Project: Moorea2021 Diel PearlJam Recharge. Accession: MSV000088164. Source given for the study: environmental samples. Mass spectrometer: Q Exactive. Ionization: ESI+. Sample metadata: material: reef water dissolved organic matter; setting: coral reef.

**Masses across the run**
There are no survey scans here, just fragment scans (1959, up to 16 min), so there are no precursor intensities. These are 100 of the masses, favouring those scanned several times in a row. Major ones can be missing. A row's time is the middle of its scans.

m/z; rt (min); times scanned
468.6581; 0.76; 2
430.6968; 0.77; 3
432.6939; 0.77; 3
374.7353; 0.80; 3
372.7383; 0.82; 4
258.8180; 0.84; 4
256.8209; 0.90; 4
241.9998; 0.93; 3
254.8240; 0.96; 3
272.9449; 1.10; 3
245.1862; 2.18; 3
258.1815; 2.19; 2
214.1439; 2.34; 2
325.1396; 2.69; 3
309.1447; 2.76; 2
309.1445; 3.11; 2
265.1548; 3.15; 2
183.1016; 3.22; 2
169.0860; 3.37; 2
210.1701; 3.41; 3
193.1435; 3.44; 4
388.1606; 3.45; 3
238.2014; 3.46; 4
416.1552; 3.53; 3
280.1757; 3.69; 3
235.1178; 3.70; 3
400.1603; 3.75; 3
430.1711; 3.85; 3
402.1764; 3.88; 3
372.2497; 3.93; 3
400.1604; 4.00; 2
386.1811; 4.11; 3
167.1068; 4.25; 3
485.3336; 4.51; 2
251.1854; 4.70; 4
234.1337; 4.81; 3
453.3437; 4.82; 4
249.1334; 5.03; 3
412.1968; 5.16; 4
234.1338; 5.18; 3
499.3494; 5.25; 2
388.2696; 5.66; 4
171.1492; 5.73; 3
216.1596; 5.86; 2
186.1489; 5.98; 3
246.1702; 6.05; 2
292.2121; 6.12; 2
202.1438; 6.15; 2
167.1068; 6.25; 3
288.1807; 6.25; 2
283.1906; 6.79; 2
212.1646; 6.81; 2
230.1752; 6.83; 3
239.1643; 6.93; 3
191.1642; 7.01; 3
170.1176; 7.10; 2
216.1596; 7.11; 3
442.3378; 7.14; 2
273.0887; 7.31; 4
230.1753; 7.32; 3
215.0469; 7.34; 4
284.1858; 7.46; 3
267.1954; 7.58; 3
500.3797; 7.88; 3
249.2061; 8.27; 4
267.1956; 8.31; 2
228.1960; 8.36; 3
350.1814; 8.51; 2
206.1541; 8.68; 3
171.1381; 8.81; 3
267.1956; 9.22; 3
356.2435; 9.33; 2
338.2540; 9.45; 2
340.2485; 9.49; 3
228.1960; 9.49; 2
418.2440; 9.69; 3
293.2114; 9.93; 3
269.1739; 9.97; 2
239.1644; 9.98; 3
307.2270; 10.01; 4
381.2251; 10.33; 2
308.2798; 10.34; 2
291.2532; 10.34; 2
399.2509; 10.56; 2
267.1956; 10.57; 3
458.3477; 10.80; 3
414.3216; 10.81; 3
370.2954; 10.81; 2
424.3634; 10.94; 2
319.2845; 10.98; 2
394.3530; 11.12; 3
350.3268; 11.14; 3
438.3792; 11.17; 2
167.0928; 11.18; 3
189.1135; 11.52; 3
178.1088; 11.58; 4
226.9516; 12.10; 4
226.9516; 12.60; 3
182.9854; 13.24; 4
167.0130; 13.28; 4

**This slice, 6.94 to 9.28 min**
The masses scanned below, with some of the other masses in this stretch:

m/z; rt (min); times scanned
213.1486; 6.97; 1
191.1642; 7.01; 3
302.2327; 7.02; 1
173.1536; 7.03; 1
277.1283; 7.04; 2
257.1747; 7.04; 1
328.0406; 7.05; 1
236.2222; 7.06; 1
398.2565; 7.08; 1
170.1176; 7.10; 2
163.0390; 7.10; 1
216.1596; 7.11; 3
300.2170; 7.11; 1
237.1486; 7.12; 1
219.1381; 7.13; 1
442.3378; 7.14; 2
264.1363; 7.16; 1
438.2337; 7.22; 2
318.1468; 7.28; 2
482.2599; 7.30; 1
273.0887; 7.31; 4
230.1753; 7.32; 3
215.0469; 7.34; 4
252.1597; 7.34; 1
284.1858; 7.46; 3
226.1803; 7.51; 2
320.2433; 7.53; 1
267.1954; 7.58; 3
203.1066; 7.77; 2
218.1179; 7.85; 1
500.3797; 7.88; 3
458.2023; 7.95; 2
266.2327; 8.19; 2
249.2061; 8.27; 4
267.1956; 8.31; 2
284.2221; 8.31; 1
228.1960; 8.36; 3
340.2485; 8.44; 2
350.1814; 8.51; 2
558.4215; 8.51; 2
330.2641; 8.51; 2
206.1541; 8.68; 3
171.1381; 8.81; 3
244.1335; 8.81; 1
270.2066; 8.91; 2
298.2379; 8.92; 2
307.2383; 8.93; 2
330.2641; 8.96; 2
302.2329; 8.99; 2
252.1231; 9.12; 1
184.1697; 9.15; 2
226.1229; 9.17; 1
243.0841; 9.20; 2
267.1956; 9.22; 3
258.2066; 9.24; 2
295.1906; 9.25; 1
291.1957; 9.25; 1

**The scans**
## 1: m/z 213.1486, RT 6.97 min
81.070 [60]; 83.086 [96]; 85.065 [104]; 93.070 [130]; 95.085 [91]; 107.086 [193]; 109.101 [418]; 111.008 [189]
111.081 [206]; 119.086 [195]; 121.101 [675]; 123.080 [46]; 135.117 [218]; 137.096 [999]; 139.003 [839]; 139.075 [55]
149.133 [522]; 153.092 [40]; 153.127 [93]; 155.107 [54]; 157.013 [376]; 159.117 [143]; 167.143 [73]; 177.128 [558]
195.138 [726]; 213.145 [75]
Likely formula C12H20O3 ([M+H]+, ion C12H21O3+). (p = 0.87).
Fragment ions:
- 81.070 C6H9+
- 83.086 C6H11+
- 85.065 C5H9O+
- 93.070 C7H9+
- 95.085 C7H11+
- 107.086 C8H11+
- 109.101 C8H13+
- 111.081 C7H11O+
- 119.086 C9H11+
- 121.101 C9H13+ loss of C3H8O3
- 123.080 C8H11O+ loss of C4H10O2
- 135.117 C10H15+ loss of C2H6O3
- 137.096 C9H13O+ loss of C3H8O2
- 139.075 C8H11O2+ loss of C4H10O
- 149.133 C11H17+ loss of CH2O2 + H2O
- 153.092 C9H13O2+ loss of C3H8O
- 153.127 C10H17O+ loss of C2H4O2
- 155.107 C9H15O2+ loss of C3H6O
- 159.117 C12H15+ loss of 3 H2O
- 167.143 C11H19O+ loss of CH2O2
- 177.128 C12H17O+ loss of 2 H2O
- 195.138 C12H19O2+ loss of H2O

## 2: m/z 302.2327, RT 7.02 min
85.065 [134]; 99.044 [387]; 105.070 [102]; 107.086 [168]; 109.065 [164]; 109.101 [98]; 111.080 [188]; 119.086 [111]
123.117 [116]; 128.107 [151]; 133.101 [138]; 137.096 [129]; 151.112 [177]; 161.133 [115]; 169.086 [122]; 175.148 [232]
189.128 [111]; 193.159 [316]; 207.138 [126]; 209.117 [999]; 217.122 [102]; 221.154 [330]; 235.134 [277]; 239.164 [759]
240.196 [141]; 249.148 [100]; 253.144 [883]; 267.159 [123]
Best ion formula, uncertain: C16H32NO4+. A better scan would help confirm this. (p = 0.82).
Fragment ions:
- 85.065 C5H9O+
- 99.044 C5H7O2+
- 105.070 C8H9+
- 107.086 C8H11+
- 109.065 C7H9O+
- 109.101 C8H13+
- 111.080 C7H11O+
- 119.086 C9H11+
- 123.117 C9H15+
- 128.107 C7H14NO+
- 133.101 C10H13+
- 137.096 C9H13O+
- 151.112 C10H15O+
- 161.133 C12H17+
- 175.148 C13H19+
- 189.128 C13H17O+
- 193.159 C13H21O+
- 207.138 C13H19O2+
- 221.154 C14H21O2+
- 239.164 C14H23O3+
- 240.196 C14H26NO2+ loss of C2H6O2

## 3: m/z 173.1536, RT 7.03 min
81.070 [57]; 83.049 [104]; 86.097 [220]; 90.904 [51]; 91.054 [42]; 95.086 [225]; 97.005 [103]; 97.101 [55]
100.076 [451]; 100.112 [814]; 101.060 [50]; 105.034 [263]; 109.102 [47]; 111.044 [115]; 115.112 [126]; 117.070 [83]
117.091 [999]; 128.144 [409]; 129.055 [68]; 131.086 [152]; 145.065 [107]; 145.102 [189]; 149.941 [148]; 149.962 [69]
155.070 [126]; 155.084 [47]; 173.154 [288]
Precursor loses C4H8 to 117.091. By mass alone: 128.144 C8H18N+, 117.091 C6H13O2+, 115.112 C7H15O+, 100.112 C6H14N+, 100.076 C5H10NO+, 97.101 C7H13+. Formula: undetermined. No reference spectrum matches.

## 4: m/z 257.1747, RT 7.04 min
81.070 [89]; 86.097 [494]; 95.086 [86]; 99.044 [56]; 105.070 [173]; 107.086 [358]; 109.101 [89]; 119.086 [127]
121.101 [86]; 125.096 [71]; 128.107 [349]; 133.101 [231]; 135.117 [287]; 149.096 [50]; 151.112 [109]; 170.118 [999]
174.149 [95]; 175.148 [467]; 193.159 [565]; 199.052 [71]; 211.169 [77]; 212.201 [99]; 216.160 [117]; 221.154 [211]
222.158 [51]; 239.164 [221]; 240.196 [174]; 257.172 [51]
Precursor loses H2O to 239.164, 2 H2O to 221.154, CH2O2 + H2O to 193.159. By mass alone: 135.117 C10H15+, 125.096 C8H13O+, 121.101 C9H13+, 109.101 C8H13+, 107.086 C8H11+, 99.044 C5H7O2+, 95.086 C7H11+, 86.097 C5H12N+, 81.070 C6H9+. Formula: undetermined. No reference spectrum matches.

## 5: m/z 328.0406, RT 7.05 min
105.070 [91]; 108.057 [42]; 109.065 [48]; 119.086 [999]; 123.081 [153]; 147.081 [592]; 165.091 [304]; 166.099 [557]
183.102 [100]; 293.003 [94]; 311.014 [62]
Candidate ion formulas, none certain: C14H15ClNO4S+ 0.54. The first would be C14H14ClNO4S as [M+H]+. If C14H15ClNO4S+: peaks explained: 311.014 C14H12ClO4S+, 293.003 C14H10ClO3S+, 165.091 C10H13O2+, 147.081 C10H11O+, 123.081 C8H11O+, 119.086 C9H11+, 109.065 C7H9O+, 105.070 C8H9+. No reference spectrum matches.

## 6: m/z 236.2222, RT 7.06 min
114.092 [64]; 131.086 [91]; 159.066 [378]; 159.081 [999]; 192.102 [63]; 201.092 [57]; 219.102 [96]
Formula: undetermined. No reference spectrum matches.

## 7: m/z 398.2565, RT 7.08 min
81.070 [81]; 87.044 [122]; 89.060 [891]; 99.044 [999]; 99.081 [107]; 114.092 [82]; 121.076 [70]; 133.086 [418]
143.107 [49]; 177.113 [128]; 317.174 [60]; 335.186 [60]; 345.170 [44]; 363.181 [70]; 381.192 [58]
By mass alone: 133.086 C6H13O3+, 114.092 C6H12NO+, 99.081 C6H11O+, 99.044 C5H7O2+, 89.060 C4H9O2+, 87.044 C4H7O2+, 81.070 C6H9+. Formula: undetermined. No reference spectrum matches.

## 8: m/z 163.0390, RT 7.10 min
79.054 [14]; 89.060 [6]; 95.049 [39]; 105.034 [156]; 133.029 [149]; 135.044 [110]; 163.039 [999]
The ion is C9H7O3+. (p = 0.99).
Fragment ions:
- 79.054 C6H7+ loss of C3O3
- 105.034 C7H5O+ loss of C2H2O2
- 133.029 C8H5O2+ loss of CH2O
- 135.044 C8H7O2+ loss of CO
- 163.039 precursor

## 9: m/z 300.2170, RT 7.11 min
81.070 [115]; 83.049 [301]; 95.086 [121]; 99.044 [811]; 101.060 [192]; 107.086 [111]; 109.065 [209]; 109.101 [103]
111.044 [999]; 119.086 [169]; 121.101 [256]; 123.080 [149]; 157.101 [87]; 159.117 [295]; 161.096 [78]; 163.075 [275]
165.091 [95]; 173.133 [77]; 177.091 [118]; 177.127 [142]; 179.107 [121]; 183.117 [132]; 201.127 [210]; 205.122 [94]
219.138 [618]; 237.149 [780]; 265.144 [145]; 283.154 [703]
Likely formula C16H26O4 ([M+NH4]+, ion C16H30NO4+). (p = 0.86).
Fragment ions:
- 81.070 C6H9+
- 83.049 C5H7O+
- 95.086 C7H11+
- 99.044 C5H7O2+
- 101.060 C5H9O2+
- 107.086 C8H11+
- 109.065 C7H9O+
- 109.101 C8H13+
- 111.044 C6H7O2+
- 119.086 C9H11+
- 121.101 C9H13+
- 123.080 C8H11O+
- 157.101 C12H13+
- 159.117 C12H15+
- 161.096 C11H13O+
- 163.075 C10H11O2+
- 165.091 C10H13O2+
- 173.133 C13H17+
- 183.117 C14H15+
- 201.127 C14H17O+
- 205.122 C13H17O2+
- 219.138 C14H19O2+
- 237.149 C14H21O3+

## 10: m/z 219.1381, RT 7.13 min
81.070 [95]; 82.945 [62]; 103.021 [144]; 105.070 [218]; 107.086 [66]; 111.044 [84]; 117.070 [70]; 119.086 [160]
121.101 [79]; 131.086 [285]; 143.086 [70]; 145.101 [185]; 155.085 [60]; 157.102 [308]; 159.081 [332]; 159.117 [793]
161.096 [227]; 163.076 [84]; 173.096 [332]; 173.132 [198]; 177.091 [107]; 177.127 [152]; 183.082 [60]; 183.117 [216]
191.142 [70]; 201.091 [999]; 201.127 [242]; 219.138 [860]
The ion is C14H19O2+. (p = 1.00).
Fragment ions:
- 81.070 C6H9+
- 105.070 C8H9+
- 107.086 C8H11+
- 111.044 C6H7O2+
- 117.070 C9H9+
- 119.086 C9H11+
- 121.101 C9H13+ loss of C5H6O2
- 131.086 C10H11+ loss of C4H8O2
- 143.086 C11H11+ loss of C3H8O2
- 145.101 C11H13+ loss of C3H6O2
- 155.085 C12H11+
- 157.102 C12H13+ loss of C2H6O2
- 159.081 C11H11O+ loss of C3H8O
- 159.117 C12H15+ loss of C2H4O2
- 161.096 C11H13O+ loss of C3H6O
- 163.076 C10H11O2+ loss of C4H8
- 173.096 C12H13O+ loss of C2H6O
- 173.132 C13H17+ loss of CH2O2
- 177.091 C11H13O2+ loss of C3H6
- 177.127 C12H17O+ loss of C2H2O
- 183.117 C14H15+ loss of 2 H2O
- 201.127 C14H17O+ loss of H2O
- 219.138 precursor

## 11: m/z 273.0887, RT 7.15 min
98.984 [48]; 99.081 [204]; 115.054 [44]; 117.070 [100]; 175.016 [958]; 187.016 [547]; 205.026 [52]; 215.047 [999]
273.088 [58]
Best ion formula, uncertain: C12H18O5P+. (p = 0.78).
Fragment ions:
- 98.984 H4O4P+
- 99.081 C6H11O+
- 115.054 C9H7+
- 117.070 C9H9+
- 175.016 C6H8O4P+ loss of C6H10O
- 187.016 C7H8O4P+ loss of C5H10O
- 205.026 C7H10O5P+ loss of C5H8
- 215.047 C9H12O4P+ loss of C3H6O
- 273.088 precursor

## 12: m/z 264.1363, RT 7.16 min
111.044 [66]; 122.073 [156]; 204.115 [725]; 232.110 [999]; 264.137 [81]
Best ion formula, uncertain: C12H23ClNO3+. (p = 0.60).
Fragment ions:
- 111.044 C6H7O2+
- 122.073 C5H13ClN+
- 204.115 C10H19ClNO+ loss of C2H4O2
- 232.110 C11H19ClNO2+ loss of CH4O
- 264.137 precursor

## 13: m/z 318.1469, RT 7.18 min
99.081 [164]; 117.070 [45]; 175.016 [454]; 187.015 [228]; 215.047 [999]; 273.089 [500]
Precursor loses C2H7N to 273.089. By mass alone: 99.081 C6H11O+. Candidate ion formulas, none certain: C14H25NO5P+ 0.31. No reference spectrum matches.

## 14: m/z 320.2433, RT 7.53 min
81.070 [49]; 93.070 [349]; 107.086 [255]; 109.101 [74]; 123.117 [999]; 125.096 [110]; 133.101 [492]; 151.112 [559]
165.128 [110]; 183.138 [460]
The ion is C16H34NO5+. (p = 0.97).
Fragment ions:
- 81.070 C6H9+
- 93.070 C7H9+
- 107.086 C8H11+
- 109.101 C8H13+
- 123.117 C9H15+
- 125.096 C8H13O+
- 133.101 C10H13+
- 151.112 C10H15O+
- 165.128 C11H17O+

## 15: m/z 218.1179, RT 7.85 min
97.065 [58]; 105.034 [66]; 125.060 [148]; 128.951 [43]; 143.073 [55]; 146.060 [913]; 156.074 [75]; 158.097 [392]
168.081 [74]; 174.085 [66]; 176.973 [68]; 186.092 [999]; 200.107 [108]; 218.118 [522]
Likely formula C13H15NO2 ([M+H]+, ion C13H16NO2+). (p = 0.77).
Fragment ions:
- 97.065 C6H9O+
- 105.034 C7H5O+
- 125.060 C7H9O2+ loss of C6H7N
- 146.060 C9H8NO+ loss of C4H8O
- 158.097 C11H12N+ loss of C2H4O2
- 168.081 C12H10N+
- 186.092 C12H12NO+ loss of CH4O
- 200.107 C13H14NO+ loss of H2O
- 218.118 precursor

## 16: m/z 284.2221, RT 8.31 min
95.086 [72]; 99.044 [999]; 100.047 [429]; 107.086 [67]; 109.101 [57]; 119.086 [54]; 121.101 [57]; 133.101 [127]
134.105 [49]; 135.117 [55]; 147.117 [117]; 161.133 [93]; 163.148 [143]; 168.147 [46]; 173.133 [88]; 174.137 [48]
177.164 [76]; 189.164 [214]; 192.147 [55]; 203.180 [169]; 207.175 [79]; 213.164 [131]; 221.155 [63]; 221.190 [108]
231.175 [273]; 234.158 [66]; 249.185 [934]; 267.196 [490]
The ion is C16H30NO3+. (p = 1.00).
Fragment ions:
- 95.086 C7H11+
- 99.044 C5H7O2+
- 107.086 C8H11+
- 109.101 C8H13+
- 119.086 C9H11+
- 121.101 C9H13+
- 133.101 C10H13+
- 135.117 C10H15+
- 147.117 C11H15+
- 163.148 C12H19+
- 173.133 C13H17+
- 177.164 C13H21+
- 189.164 C14H21+
- 203.180 C15H23+
- 207.175 C14H23O+ loss of C2H7NO2
- 213.164 C16H21+
- 221.155 C14H21O2+
- 221.190 C15H25O+ loss of CH5NO2
- 231.175 C16H23O+ loss of 2 H2O + NH3
- 249.185 C16H25O2+ loss of H2O + NH3
- 267.196 C16H27O3+ loss of NH3

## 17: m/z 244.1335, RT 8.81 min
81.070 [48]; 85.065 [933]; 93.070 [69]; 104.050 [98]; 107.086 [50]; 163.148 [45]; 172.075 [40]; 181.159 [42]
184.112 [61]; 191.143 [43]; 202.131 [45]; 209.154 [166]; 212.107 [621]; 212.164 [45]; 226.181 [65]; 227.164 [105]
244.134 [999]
The ion is C15H18NO2+. (p = 0.99).
Fragment ions:
- 81.070 C6H9+
- 85.065 C5H9O+
- 93.070 C7H9+
- 104.050 C7H6N+
- 107.086 C8H11+
- 184.112 C13H14N+ loss of C2H4O2
- 212.107 C14H14NO+ loss of CH4O
- 244.134 precursor

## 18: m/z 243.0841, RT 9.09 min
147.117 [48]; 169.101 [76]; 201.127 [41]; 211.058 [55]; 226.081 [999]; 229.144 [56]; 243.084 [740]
The ion is C15H15OS+. (p = 0.93).
Fragment ions:
- 169.101 C13H13+ loss of C2H2OS
- 211.058 C14H11S+ loss of CH4O
- 226.081 C15H14S+•
- 243.084 precursor

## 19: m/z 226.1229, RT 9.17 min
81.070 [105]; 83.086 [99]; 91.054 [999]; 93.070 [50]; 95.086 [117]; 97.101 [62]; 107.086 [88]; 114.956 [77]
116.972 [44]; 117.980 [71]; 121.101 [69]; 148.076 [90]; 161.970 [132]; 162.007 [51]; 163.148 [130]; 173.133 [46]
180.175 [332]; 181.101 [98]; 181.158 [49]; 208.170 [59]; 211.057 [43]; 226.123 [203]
The ion is C15H16NO+. (p = 0.91).
Fragment ions:
- 81.070 C6H9+
- 83.086 C6H11+
- 91.054 C7H7+
- 93.070 C7H9+
- 95.086 C7H11+
- 107.086 C8H11+
- 121.101 C9H13+
- 148.076 C9H10NO+ loss of C6H6
- 181.101 C14H13+ loss of CH3NO
- 226.123 precursor

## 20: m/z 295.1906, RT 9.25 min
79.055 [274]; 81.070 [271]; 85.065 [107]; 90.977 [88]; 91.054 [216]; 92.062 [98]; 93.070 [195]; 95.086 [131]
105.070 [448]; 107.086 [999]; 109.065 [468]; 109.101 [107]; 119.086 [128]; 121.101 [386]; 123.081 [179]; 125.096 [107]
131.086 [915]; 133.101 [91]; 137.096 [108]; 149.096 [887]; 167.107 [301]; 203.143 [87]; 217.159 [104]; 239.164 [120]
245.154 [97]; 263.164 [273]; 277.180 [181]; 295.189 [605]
The ion is C17H27O4+. (p = 1.00).
Fragment ions:
- 79.055 C6H7+
- 81.070 C6H9+
- 85.065 C5H9O+
- 91.054 C7H7+
- 93.070 C7H9+
- 95.086 C7H11+
- 105.070 C8H9+
- 107.086 C8H11+
- 109.065 C7H9O+
- 109.101 C8H13+
- 119.086 C9H11+
- 121.101 C9H13+
- 123.081 C8H11O+
- 125.096 C8H13O+
- 131.086 C10H11+
- 133.101 C10H13+
- 137.096 C9H13O+
- 149.096 C10H13O+
- 167.107 C10H15O2+
- 203.143 C14H19O+ loss of C3H8O3
- 217.159 C15H21O+ loss of C2H6O3
- 239.164 C14H23O3+ loss of C3H4O
- 245.154 C16H21O2+
- 263.164 C16H23O3+ loss of CH4O
- 277.180 C17H25O3+ loss of H2O
- 295.189 precursor

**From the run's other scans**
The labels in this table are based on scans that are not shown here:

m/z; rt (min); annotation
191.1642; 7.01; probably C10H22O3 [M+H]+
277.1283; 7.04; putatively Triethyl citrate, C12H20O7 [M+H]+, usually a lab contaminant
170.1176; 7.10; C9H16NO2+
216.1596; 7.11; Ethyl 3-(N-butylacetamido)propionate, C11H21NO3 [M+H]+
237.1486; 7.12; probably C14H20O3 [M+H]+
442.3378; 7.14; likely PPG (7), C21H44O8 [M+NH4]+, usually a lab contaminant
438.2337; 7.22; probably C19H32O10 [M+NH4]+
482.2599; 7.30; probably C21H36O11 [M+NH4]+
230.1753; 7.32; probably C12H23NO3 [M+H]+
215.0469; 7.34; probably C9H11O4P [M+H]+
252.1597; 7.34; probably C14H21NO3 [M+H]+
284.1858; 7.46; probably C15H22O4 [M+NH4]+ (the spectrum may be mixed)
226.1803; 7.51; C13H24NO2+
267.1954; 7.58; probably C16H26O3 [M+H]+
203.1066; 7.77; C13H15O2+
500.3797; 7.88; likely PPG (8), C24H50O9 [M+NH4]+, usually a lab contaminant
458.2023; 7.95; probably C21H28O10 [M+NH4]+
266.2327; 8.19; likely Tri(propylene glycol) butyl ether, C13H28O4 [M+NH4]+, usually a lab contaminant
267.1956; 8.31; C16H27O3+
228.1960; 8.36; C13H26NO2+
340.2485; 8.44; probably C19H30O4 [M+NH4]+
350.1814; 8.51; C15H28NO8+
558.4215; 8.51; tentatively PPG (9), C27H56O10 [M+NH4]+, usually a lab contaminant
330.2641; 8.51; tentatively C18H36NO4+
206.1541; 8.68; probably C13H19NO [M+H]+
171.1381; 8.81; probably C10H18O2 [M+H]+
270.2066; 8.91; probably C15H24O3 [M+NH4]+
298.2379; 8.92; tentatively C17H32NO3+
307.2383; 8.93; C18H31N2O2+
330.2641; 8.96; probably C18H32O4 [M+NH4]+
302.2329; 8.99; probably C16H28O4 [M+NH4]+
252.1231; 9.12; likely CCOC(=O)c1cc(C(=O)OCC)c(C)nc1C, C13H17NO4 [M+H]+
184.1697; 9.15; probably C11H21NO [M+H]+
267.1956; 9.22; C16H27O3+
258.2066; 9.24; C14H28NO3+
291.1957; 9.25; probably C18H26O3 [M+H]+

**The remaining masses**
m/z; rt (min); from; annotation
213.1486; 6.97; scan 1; probably C12H20O3 [M+H]+
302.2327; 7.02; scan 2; tentatively C16H32NO4+
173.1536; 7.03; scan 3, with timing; probably [M+H-H2O]+ of the molecule that gives 191.1642 (C10H22O3)
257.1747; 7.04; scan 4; unknown
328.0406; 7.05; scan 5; unknown
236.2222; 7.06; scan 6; unknown
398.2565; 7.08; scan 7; unknown
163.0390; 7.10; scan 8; C9H7O3+
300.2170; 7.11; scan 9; probably C16H26O4 [M+NH4]+
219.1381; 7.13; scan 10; C14H19O2+
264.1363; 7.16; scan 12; tentatively C12H23ClNO3+
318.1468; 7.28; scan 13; unknown
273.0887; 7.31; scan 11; tentatively C12H18O5P+
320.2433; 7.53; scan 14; C16H34NO5+
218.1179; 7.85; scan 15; probably C13H15NO2 [M+H]+
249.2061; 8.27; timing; probably [M+H]+ of the molecule that gives 266.2327 (likely Tri(propylene glycol) butyl ether), usually a lab contaminant
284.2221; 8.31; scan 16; C16H30NO3+
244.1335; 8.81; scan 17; C15H18NO2+
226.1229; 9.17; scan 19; C15H16NO+
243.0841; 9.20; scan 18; C15H15OS+
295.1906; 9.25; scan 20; C17H27O4+

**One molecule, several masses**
- At 7.01 min, 2 masses probably come from one molecule, C10H22O3: 191.1642 [M+H]+ and 173.1536 [M+H-H2O]+.
- At 8.19 min, 2 masses probably come from one molecule, likely Tri(propylene glycol) butyl ether (C13H28O4), usually a lab contaminant: 266.2327 [M+NH4]+ and 249.2061 [M+H]+.